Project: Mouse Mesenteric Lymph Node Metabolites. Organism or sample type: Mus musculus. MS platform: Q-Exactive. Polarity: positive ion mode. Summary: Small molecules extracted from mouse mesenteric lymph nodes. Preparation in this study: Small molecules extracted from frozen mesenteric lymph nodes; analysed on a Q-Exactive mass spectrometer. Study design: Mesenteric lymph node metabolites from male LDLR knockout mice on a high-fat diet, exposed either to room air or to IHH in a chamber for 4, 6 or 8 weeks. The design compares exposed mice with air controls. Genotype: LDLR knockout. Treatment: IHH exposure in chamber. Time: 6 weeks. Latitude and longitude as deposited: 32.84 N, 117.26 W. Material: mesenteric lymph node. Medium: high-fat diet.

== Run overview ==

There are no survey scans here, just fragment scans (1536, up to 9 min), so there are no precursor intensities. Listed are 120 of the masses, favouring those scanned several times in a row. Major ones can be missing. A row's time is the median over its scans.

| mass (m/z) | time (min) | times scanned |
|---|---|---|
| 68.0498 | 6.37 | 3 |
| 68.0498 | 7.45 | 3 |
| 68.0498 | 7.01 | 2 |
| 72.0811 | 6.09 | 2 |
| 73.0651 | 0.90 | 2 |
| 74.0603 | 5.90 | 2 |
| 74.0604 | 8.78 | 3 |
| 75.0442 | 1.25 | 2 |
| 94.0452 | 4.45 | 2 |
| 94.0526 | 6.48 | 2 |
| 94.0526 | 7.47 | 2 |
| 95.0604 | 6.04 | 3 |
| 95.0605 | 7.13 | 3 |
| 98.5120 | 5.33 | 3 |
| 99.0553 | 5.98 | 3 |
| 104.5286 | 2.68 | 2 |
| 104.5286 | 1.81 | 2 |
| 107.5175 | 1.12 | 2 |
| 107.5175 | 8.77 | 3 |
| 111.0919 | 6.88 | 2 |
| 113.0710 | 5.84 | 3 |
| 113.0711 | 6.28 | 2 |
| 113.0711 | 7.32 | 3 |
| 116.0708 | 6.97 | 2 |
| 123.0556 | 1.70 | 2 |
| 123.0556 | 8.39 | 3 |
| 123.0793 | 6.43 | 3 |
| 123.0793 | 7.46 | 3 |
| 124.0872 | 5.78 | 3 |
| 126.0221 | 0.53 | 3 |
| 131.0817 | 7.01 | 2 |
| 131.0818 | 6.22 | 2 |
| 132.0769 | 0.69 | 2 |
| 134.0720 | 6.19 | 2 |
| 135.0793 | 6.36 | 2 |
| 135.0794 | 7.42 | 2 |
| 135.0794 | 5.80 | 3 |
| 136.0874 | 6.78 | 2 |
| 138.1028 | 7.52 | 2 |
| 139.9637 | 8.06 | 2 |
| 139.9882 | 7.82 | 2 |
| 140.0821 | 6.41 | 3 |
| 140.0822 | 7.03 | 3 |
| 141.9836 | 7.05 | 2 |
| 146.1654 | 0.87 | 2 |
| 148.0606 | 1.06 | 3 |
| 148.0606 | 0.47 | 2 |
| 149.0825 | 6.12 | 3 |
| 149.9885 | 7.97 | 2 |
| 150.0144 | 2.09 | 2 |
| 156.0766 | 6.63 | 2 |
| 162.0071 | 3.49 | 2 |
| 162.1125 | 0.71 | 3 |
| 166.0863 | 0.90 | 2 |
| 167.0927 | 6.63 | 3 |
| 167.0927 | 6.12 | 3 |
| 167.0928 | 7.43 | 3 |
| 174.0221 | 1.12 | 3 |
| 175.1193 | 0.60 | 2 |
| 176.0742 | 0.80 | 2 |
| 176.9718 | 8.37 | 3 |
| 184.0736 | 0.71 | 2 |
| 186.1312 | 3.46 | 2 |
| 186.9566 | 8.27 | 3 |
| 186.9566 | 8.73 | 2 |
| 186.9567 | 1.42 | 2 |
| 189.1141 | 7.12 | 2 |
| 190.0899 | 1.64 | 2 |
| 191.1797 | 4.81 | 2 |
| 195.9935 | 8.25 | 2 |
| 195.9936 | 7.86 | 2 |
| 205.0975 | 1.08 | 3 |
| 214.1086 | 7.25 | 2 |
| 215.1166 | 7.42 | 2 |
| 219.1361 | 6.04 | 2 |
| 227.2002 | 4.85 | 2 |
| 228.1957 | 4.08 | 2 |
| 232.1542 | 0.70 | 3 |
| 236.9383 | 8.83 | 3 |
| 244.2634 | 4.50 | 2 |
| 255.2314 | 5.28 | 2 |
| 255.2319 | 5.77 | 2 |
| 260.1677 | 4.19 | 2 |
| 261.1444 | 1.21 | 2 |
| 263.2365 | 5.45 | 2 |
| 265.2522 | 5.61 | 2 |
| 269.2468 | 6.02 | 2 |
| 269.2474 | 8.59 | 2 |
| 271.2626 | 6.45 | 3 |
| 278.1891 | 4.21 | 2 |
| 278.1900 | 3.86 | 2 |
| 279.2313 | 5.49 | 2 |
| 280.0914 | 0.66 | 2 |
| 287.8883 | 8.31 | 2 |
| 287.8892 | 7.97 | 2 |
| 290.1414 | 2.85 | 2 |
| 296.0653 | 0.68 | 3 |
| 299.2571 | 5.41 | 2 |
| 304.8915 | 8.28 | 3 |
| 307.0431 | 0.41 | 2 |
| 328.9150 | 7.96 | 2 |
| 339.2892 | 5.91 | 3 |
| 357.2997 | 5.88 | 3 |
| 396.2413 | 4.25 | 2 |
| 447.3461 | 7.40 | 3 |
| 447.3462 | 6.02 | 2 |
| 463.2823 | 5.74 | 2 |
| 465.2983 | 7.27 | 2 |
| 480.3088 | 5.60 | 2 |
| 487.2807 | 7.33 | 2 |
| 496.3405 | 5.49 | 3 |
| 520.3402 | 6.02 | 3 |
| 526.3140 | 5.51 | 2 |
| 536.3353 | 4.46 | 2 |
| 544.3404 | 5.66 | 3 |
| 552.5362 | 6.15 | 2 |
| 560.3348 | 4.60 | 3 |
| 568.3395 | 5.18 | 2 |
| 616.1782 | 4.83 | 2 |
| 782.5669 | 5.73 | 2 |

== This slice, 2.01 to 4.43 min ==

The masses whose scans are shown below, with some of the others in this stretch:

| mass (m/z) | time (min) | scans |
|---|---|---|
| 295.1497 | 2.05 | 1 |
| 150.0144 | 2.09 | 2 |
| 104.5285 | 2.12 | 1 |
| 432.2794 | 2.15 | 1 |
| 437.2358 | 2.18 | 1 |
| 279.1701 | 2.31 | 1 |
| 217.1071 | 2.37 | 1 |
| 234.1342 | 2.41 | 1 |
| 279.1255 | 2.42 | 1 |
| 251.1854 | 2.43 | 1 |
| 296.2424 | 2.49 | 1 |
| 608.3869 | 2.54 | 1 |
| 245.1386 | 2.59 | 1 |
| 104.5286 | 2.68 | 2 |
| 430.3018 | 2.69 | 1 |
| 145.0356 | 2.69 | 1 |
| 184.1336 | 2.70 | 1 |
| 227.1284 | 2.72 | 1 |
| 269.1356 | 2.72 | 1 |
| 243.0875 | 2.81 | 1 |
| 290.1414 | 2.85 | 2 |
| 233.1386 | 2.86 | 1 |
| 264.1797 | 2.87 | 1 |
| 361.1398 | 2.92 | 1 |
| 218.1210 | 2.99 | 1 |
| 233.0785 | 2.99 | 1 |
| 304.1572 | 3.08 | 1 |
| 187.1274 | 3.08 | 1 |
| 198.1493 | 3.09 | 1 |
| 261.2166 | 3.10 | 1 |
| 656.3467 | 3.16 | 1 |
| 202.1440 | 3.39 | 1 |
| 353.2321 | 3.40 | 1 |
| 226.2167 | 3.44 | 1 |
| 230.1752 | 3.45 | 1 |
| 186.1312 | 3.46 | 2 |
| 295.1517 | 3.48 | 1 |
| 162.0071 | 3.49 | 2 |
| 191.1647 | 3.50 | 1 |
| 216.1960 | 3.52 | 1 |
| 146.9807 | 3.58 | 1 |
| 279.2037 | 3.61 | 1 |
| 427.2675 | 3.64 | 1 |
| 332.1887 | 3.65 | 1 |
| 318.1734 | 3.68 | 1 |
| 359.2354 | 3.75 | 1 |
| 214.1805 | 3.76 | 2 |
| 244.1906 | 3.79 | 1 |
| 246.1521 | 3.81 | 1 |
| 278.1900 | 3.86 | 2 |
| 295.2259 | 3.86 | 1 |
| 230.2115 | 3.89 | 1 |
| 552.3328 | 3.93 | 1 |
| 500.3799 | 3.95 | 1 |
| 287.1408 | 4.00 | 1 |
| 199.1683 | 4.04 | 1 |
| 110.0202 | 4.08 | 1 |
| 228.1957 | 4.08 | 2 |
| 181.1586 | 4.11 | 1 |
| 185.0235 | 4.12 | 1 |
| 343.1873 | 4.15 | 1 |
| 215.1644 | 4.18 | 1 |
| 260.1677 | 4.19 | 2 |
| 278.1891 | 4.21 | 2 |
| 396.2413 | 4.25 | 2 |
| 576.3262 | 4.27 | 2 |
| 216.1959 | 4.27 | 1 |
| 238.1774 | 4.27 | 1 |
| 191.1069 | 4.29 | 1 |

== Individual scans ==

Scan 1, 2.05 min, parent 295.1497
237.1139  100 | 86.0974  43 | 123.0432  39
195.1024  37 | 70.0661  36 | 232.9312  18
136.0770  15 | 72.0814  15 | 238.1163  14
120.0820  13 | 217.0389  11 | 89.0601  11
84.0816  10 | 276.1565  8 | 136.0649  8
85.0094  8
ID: Small ions: 136.0770 C8H10NO+, 120.0820 C8H10N+, 89.0601 C4H9O2+, 86.0974 C5H12N+, 84.0816 C5H10N+, 72.0814 C4H10N+, 70.0661 C4H8N+. Formula: undetermined. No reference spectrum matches.

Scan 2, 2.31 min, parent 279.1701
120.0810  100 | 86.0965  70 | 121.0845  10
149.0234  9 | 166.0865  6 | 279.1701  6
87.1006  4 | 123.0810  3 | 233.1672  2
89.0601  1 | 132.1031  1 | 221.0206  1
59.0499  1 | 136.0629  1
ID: [M+H]+ of C15H22N2O3; a weak lead is H-Leu-Phe-OH, CC(C)CC(N)C(=O)NC(Cc1ccccc1)C(=O)O or something close to it. Likely class: Carboxylic acids and derivatives.
Fragment ions: 279.1701 C15H23N2O3+ precursor; 166.0865 C9H12NO2+ (loss of C6H11NO); 149.0234 C8H5O3+ (loss of C7H18N2); 120.0810 C8H10N+ (loss of C7H13NO3); 86.0965 C5H12N+ (loss of C10H11NO3)

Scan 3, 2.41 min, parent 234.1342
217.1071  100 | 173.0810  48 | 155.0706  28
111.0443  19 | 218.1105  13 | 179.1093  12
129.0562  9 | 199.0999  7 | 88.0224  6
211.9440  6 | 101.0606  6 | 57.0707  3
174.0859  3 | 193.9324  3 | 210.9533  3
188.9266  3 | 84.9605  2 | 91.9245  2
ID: Likely Lactone G (AA-DEG), O=C1CCCCC(=O)OCCOCCO1 (C10H16O5, [M+NH4]+).
Fragment ions: 217.1071 C10H17O5+ (loss of NH3); 173.0810 C8H13O4+ (loss of C2H7NO); 155.0706 C8H11O3+; 111.0443 C6H7O2+; 101.0606 C5H9O2+ (loss of C5H11NO3)
Structure candidates for C10H16O5 [M+NH4]+, most likely first: Lactone G (AA-DEG), O=C1CCCCC(=O)OCCOCCO1: 83%; none of these: 17%

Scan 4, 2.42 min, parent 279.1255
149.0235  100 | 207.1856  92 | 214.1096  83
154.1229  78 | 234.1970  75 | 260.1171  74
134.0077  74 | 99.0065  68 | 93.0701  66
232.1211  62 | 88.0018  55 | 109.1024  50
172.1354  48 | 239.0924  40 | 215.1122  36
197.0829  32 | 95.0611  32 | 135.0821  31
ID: Small ions: 109.1024 C8H13+, 95.0611 C5H7N2+, 93.0701 C7H9+. Formula: undetermined. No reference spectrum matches.

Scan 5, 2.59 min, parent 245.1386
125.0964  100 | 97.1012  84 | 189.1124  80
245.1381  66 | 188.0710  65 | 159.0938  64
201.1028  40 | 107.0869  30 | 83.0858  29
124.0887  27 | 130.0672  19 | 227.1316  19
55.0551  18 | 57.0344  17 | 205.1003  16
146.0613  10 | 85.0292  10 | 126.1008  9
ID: Likely formula C12H20O5 ([M+H]+, ion C12H21O5+).
Fragment ions: 245.1381 C12H21O5+ precursor; 189.1124 C9H17O4+ (loss of C3H4O); 125.0964 C8H13O+ (loss of C4H8O4); 97.1012 C7H13+ (loss of C5H8O5); 85.0292 C4H5O2+ (loss of C8H16O3); 83.0858 C6H11+ (loss of C6H10O5); 57.0344 C3H5O+ (loss of C9H16O4); 55.0551 C4H7+ (loss of C8H14O5)

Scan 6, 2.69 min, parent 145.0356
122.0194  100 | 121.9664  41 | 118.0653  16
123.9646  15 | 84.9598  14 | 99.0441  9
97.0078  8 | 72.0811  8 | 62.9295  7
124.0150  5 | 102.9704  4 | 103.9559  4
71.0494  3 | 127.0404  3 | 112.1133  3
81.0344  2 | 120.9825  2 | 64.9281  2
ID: Formula: undetermined. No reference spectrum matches.

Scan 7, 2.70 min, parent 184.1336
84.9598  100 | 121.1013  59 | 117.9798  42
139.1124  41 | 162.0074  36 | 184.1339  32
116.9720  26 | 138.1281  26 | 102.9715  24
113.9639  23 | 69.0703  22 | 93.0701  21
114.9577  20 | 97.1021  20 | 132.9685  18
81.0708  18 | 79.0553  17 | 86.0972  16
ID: Composition C10H18NO2+; not identified further. Much of the strong signal is not assigned to this ion.

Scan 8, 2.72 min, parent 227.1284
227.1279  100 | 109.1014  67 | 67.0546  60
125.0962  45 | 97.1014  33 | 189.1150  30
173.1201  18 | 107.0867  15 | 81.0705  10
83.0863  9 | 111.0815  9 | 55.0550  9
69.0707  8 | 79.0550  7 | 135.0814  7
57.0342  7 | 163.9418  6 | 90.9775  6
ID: Likely formula C12H18O4 ([M+H]+, ion C12H19O4+). This scan alone may not settle the call.
Fragment ions: 227.1279 C12H19O4+ precursor; 135.0814 C9H11O+ (loss of C3H8O3); 125.0962 C8H13O+ (loss of C4H6O3); 111.0815 C7H11O+ (loss of C5H8O3); 109.1014 C8H13+ (loss of C4H6O4); 107.0867 C8H11+ (loss of C4H8O4); 97.1014 C7H13+ (loss of C5H6O4); 83.0863 C6H11+ (loss of C6H8O4); 81.0705 C6H9+ (loss of C6H10O4); 79.0550 C6H7+ (loss of C6H12O4); 69.0707 C5H9+ (loss of C7H10O4); 67.0546 C5H7+ (loss of C7H12O4); 57.0342 C3H5O+ (loss of C9H14O3); 55.0550 C4H7+ (loss of C8H12O4)
Structure candidates for C12H18O4 [M+H]+, most likely first: C#CCOC(=O)CCCCCCCC(=O)O (in silico): 5%; [(2E,6E)-8-acetyloxyocta-2,6-dienyl] acetate, CC(=O)OCC=CCCC=CCOC(C)=O: 3%; bis(prop-2-enyl) hexanedioate, C=CCOC(=O)CCCCC(=O)OCC=C: 3%; none of these: 89%

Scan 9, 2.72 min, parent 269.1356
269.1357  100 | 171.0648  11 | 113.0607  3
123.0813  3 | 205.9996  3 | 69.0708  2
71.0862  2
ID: Small ions: 113.0607 C6H9O2+, 71.0862 C5H11+, 69.0708 C5H9+. Formula: undetermined. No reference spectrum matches.

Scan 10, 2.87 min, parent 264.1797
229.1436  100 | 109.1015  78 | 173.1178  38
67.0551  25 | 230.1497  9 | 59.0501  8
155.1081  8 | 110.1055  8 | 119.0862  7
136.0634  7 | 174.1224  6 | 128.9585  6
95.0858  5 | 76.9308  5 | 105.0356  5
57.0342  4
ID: A weak lead: MG 9:1;O, C12H22O5, [M+NH4]+.
Fragment ions: 229.1436 C12H21O4+ (loss of H2O + NH3); 173.1178 C9H17O3+ (loss of C3H9NO2); 119.0862 C9H11+; 109.1015 C8H13+; 95.0858 C7H11+; 67.0551 C5H7+; 59.0501 C3H7O+; 57.0342 C3H5O+

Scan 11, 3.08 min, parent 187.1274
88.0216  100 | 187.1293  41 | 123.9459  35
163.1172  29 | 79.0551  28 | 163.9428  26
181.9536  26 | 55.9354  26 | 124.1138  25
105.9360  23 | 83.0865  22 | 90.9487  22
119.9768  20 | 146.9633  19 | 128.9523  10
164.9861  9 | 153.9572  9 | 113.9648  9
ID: Tentative composition C9H19N2S+. The call may need more than this one scan. Much of the strong signal is not assigned to this ion.

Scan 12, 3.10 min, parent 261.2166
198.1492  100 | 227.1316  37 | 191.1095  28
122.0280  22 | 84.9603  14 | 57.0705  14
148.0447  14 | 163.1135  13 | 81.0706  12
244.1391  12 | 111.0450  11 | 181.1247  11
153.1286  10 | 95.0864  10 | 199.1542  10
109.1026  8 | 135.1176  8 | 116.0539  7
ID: Small ions: 57.0705 C4H9+. Formula: undetermined. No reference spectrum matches.

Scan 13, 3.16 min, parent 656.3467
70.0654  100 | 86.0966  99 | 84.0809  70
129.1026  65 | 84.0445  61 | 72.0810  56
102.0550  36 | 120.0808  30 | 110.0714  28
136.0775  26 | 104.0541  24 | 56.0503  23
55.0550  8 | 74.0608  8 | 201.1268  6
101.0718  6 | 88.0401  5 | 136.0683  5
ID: Small ions: 120.0808 C8H10N+, 102.0550 C4H8NO2+, 101.0718 C4H9N2O+, 86.0966 C5H12N+, 84.0809 C5H10N+, 84.0445 C4H6NO+, 74.0608 C3H8NO+, 72.0810 C4H10N+, 70.0654 C4H8N+, 56.0503 C3H6N+, 55.0550 C4H7+. Formula: undetermined. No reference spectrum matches.

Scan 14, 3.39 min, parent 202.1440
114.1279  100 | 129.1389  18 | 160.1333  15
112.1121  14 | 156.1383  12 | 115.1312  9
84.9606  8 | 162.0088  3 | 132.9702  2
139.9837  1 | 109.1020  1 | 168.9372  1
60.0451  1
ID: Likely N-Acetylaminooctanoic acid, CCCCCCC(NC(C)=O)C(=O)O (C10H19NO3, [M+H]+). Likely class: Carboxylic acids and derivatives.
Fragment ions: 160.1333 C8H18NO2+ (loss of C2H2O); 156.1383 C9H18NO+ (loss of CH2O2); 114.1279 C7H16N+ (loss of C3H4O3); 112.1121 C7H14N+ (loss of C3H6O3)
Structure candidates for C10H19NO3 [M+H]+, most likely first: N-Acetylaminooctanoic acid, CCCCCCC(NC(C)=O)C(=O)O: 71%; none of these: 29%

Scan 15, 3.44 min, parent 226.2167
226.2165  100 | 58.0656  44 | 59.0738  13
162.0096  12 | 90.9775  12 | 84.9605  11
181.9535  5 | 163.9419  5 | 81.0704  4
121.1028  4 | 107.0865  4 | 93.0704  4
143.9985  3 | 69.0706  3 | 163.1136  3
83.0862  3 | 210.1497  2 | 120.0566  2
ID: Likely formula C14H27NO ([M+H]+, ion C14H28NO+).
Fragment ions: 226.2165 C14H28NO+ precursor; 107.0865 C8H11+; 93.0704 C7H9+; 83.0862 C6H11+ (loss of C8H17NO); 81.0704 C6H9+ (loss of C8H19NO); 69.0706 C5H9+ (loss of C9H19NO); 58.0656 C3H8N+ (loss of C11H20O)

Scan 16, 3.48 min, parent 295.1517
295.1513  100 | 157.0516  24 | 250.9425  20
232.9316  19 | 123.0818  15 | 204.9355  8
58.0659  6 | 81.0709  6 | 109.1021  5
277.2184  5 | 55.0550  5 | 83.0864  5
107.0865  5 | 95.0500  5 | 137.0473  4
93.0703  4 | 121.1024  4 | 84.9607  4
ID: Small ions: 123.0818 C8H11O+, 121.1024 C9H13+, 109.1021 C8H13+, 107.0865 C8H11+, 95.0500 C6H7O+, 93.0703 C7H9+, 83.0864 C6H11+, 81.0709 C6H9+, 58.0659 C3H8N+, 55.0550 C4H7+. Formula: undetermined. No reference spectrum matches.

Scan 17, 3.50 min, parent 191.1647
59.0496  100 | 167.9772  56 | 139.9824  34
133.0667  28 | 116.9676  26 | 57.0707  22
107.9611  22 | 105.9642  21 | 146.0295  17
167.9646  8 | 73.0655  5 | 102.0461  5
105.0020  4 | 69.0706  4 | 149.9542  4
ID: Tentative composition C10H23O3+. Much of the strong signal is not assigned to this ion.

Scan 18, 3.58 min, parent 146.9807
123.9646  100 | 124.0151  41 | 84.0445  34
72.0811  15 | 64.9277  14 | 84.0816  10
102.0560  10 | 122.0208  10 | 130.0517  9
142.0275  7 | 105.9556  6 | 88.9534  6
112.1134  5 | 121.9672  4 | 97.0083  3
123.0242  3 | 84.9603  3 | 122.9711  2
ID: Formula: undetermined. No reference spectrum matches.

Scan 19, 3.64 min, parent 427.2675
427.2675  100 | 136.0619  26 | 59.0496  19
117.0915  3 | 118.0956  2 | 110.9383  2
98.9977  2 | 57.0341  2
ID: Small ions: 59.0496 C3H7O+, 57.0341 C3H5O+. Formula: undetermined. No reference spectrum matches.

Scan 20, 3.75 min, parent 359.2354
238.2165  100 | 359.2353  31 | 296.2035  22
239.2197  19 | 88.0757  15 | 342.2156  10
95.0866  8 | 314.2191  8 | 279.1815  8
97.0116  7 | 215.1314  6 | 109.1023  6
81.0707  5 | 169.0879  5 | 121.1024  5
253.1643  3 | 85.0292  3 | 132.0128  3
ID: Small ions: 109.1023 C8H13+, 95.0866 C7H11+, 88.0757 C4H10NO+, 81.0707 C6H9+. Ranked ion formulas (unconfirmed): C18H35N2O3S+, score 0.13. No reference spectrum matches.

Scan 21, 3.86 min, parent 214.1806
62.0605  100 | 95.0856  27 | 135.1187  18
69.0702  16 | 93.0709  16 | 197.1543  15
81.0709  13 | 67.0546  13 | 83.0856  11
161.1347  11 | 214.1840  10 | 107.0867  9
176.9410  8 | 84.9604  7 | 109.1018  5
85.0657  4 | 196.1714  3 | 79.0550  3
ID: Composition C12H24NO2+; not identified further. Likely class: Organonitrogen compounds.
Fragment ions: 197.1543 C12H21O2+ (loss of NH3); 109.1018 C8H13+ (loss of C4H11NO2); 107.0867 C8H11+; 95.0856 C7H11+ (loss of C5H13NO2); 93.0709 C7H9+; 83.0856 C6H11+ (loss of C6H13NO2); 81.0709 C6H9+ (loss of C6H15NO2); 69.0702 C5H9+ (loss of C7H15NO2); 67.0546 C5H7+ (loss of C7H17NO2); 62.0605 C2H8NO+ (loss of C10H16O)

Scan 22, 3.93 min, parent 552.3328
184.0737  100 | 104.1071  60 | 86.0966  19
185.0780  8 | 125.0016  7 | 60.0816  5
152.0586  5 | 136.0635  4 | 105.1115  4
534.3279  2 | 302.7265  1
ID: A weak lead: LPC 18:2;O2, C26H50NO9P, [M+H]+.
Fragment ions: 184.0737 C5H15NO4P+; 104.1071 C5H14NO+; 86.0966 C5H12N+; 60.0816 C3H10N+

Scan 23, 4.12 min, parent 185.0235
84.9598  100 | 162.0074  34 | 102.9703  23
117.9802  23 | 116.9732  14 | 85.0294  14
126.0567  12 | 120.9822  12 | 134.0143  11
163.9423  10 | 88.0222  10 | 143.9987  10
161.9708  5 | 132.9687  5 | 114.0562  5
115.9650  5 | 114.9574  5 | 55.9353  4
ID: Likely inorganic or metal-containing ion.

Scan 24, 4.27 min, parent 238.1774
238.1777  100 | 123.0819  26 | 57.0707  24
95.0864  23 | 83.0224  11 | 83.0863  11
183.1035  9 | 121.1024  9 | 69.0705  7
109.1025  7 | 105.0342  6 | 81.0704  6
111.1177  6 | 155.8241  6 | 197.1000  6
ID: Composition C12H25NNaO2+; not identified further. Likely class: Organonitrogen compounds. This ion alone may not settle the call.
Fragment ions: 238.1777 C12H25NNaO2+ precursor; 121.1024 C9H13+; 111.1177 C8H15+ (loss of C4H10NNaO2); 109.1025 C8H13+; 95.0864 C7H11+; 83.0863 C6H11+ (loss of C6H14NNaO2); 81.0704 C6H9+; 69.0705 C5H9+ (loss of C7H16NNaO2); 57.0707 C4H9+ (loss of C8H16NNaO2)

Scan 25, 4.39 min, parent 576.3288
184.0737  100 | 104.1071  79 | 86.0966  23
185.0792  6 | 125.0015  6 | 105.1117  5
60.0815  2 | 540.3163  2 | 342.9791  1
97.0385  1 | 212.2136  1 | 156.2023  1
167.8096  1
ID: Likely formula C28H50NO9P ([M+H]+, ion C28H51NO9P+). Likely class: Glycerophospholipids.
Fragment ions: 184.0737 C5H15NO4P+; 104.1071 C5H14NO+; 86.0966 C5H12N+

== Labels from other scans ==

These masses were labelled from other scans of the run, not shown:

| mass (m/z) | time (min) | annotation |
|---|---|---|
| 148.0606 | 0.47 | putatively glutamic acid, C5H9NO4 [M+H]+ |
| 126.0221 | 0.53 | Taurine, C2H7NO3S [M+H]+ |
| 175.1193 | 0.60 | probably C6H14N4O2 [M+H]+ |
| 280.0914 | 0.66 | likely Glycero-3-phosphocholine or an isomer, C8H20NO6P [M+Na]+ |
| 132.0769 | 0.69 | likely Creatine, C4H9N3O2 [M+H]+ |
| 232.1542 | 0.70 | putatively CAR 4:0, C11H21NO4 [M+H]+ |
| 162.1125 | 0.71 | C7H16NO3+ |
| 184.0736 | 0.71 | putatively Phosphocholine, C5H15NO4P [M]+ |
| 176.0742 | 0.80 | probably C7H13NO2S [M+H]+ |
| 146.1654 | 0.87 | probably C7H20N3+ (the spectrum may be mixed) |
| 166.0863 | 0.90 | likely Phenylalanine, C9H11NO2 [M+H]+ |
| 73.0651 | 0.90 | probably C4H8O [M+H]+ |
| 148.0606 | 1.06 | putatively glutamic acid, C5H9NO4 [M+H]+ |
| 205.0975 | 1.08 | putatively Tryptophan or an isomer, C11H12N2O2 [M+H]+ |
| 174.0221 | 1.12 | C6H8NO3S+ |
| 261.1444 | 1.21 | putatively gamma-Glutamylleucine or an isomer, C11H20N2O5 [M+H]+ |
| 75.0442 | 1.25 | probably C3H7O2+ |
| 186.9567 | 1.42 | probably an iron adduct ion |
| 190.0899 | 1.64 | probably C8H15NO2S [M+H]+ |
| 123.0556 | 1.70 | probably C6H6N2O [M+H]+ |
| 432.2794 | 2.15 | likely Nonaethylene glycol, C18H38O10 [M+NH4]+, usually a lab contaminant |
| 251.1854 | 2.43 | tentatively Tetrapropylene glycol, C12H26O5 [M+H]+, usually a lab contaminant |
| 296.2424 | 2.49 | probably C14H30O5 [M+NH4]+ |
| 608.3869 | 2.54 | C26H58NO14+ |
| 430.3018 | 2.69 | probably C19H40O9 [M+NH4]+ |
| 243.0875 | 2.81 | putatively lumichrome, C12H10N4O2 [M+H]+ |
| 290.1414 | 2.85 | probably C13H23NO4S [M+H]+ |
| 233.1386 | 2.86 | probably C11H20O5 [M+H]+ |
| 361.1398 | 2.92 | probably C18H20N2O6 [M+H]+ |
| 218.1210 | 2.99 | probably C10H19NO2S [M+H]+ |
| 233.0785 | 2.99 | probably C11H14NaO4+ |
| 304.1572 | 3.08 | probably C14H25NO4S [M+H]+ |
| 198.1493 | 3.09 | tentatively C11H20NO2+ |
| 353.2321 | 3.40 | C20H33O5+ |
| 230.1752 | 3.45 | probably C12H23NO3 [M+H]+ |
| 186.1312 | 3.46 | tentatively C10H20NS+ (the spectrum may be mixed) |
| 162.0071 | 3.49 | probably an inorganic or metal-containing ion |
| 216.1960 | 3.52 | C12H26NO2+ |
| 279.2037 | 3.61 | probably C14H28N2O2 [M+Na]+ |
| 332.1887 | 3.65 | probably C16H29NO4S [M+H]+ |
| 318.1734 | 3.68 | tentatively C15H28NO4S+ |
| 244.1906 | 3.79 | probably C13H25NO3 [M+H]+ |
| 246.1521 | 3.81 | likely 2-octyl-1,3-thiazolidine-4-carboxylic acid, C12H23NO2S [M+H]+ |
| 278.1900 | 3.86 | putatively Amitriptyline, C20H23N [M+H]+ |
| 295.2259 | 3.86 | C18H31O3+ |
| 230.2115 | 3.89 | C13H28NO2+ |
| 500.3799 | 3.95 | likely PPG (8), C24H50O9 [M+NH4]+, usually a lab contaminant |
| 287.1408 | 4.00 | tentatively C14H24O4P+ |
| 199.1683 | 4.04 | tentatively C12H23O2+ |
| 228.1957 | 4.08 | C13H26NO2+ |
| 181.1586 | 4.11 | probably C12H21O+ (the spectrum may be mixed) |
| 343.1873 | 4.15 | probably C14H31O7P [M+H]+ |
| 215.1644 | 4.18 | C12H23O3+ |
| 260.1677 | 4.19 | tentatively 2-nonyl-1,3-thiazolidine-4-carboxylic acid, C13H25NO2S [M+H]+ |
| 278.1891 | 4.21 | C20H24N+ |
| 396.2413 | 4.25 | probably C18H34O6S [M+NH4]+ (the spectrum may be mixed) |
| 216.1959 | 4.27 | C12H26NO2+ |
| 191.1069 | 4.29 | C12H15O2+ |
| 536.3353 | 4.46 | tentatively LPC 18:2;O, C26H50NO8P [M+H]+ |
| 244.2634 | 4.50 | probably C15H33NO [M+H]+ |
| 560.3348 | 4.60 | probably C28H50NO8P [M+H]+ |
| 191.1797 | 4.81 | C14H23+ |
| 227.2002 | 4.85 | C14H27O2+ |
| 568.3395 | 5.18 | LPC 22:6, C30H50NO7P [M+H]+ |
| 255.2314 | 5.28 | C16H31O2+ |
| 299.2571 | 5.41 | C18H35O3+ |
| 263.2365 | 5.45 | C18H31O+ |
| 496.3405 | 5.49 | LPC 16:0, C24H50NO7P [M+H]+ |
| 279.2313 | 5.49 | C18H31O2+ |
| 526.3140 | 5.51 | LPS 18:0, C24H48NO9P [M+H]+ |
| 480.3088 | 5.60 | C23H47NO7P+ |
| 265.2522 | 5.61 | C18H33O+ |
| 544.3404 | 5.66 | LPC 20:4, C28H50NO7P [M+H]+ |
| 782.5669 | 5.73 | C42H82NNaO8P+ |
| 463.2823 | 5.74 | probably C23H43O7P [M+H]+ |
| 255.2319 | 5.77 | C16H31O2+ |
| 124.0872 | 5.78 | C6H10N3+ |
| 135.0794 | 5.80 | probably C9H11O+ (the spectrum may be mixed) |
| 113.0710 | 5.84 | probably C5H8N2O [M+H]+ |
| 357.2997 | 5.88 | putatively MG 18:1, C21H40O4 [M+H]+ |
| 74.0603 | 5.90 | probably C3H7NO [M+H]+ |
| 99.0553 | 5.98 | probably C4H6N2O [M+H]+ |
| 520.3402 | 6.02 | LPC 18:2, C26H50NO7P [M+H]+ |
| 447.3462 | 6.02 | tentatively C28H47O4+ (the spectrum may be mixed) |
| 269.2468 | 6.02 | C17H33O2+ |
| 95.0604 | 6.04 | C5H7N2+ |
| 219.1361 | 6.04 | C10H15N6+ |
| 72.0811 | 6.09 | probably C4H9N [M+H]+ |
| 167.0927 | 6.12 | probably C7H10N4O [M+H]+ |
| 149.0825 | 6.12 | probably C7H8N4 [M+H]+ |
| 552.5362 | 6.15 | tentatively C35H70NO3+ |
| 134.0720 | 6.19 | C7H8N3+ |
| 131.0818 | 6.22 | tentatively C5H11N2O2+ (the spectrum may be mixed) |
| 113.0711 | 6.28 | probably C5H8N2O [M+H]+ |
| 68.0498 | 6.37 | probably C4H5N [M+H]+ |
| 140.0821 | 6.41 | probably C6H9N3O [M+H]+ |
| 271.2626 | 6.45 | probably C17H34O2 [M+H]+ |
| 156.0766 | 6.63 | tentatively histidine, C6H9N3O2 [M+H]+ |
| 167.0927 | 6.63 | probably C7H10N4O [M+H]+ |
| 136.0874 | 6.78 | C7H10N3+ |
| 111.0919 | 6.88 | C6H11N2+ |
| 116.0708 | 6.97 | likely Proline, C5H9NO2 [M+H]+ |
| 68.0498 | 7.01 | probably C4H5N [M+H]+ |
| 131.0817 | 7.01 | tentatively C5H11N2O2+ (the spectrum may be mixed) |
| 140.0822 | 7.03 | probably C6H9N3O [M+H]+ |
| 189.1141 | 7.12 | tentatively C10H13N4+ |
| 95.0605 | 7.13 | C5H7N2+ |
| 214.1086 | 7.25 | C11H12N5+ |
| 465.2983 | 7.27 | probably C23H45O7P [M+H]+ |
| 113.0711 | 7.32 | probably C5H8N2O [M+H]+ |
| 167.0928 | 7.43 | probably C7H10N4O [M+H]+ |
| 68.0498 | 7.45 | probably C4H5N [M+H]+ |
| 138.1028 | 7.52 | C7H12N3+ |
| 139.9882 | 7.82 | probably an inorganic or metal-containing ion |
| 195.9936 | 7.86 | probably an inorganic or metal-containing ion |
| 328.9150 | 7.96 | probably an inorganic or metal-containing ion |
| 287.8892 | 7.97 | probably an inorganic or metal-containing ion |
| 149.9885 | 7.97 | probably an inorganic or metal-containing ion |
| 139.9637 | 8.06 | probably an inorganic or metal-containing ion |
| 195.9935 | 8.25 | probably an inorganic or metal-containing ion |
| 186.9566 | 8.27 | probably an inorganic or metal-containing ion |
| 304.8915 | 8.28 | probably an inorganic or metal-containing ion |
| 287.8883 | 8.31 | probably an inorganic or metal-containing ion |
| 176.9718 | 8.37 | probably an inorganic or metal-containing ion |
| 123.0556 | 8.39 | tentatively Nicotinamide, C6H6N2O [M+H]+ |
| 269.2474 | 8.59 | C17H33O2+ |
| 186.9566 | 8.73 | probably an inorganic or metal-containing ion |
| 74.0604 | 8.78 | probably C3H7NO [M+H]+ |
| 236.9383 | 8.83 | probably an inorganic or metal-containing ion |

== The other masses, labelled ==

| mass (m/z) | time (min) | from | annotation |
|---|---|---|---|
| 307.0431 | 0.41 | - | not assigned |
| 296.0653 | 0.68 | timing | probably [M+K]+ of the molecule that gives 280.0914 (likely Glycero-3-phosphocholine or an isomer) |
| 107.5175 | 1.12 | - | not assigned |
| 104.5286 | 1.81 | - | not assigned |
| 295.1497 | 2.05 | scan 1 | not assigned |
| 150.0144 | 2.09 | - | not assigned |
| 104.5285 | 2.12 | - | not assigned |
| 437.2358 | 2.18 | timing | probably [M+Na]+ of the molecule that gives 432.2794 (likely Nonaethylene glycol), usually a lab contaminant |
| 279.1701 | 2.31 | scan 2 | tentatively H-Leu-Phe-OH or an isomer, C15H22N2O3 [M+H]+ |
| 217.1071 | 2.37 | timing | probably [M+H]+ of the molecule that gives 234.1342 (likely Lactone G (AA-DEG)), usually a lab contaminant |
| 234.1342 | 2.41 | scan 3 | likely Lactone G (AA-DEG), C10H16O5 [M+NH4]+, usually a lab contaminant |
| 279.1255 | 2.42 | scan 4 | not assigned |
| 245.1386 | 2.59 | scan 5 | probably C12H20O5 [M+H]+ |
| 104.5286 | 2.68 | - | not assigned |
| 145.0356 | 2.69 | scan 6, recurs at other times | not assigned (perhaps background, or a peak's tail) |
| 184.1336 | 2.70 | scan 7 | probably C10H18NO2+ (the spectrum may be mixed) |
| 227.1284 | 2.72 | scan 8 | probably C12H18O4 [M+H]+ |
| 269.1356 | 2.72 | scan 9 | not assigned |
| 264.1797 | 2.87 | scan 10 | tentatively MG 9:1;O, C12H22O5 [M+NH4]+ |
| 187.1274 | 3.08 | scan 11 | tentatively C9H19N2S+ (the spectrum may be mixed) |
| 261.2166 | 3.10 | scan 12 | not assigned |
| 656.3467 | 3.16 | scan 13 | not assigned |
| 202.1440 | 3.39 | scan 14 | likely N-Acetylaminooctanoic acid, C10H19NO3 [M+H]+ |
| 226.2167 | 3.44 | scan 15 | probably C14H27NO [M+H]+ |
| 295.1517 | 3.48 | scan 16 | not assigned |
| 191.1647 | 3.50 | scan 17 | tentatively C10H23O3+ (the spectrum may be mixed) |
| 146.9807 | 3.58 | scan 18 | not assigned |
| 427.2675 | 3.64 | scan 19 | not assigned |
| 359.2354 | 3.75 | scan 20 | not assigned |
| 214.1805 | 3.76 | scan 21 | C12H24NO2+ |
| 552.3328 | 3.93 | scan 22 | tentatively LPC 18:2;O2, C26H50NO9P [M+H]+ |
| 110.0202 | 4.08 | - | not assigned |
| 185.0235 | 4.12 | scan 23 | probably an inorganic or metal-containing ion |
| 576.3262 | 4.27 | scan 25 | probably C28H50NO9P [M+H]+ |
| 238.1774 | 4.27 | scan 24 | probably C12H25NNaO2+ |
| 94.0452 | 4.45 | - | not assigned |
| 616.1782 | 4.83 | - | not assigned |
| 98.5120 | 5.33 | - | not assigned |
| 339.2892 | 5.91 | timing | probably [M+H-H2O]+ of the molecule that gives 357.2997 (putatively MG 18:1) |
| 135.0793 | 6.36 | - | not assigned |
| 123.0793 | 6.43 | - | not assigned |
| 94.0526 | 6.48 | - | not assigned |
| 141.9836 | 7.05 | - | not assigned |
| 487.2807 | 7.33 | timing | probably [M+Na]+ of the molecule that gives 465.2983 (C23H45O7P) |
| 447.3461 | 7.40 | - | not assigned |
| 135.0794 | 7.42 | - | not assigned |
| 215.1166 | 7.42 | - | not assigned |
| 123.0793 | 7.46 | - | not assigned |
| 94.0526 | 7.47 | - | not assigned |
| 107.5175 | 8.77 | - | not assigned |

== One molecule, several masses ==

- At 0.66 min, 2 masses probably come from one molecule, likely Glycero-3-phosphocholine or an isomer (C8H20NO6P): 280.0914 [M+Na]+ and 296.0653 [M+K]+.
- At 2.15 min, 2 masses probably come from one molecule, likely Nonaethylene glycol (C18H38O10), usually a lab contaminant: 432.2794 [M+NH4]+ and 437.2358 [M+Na]+.
- At 2.41 min, 2 masses probably come from one molecule, likely Lactone G (AA-DEG) (C10H16O5), usually a lab contaminant: 234.1342 [M+NH4]+ and 217.1071 [M+H]+.
- At 5.88 min, 2 masses probably come from one molecule, putatively MG 18:1 (C21H40O4): 357.2997 [M+H]+ and 339.2892 [M+H-H2O]+.
- At 7.27 min, 2 masses probably come from one molecule, C23H45O7P: 465.2983 [M+H]+ and 487.2807 [M+Na]+.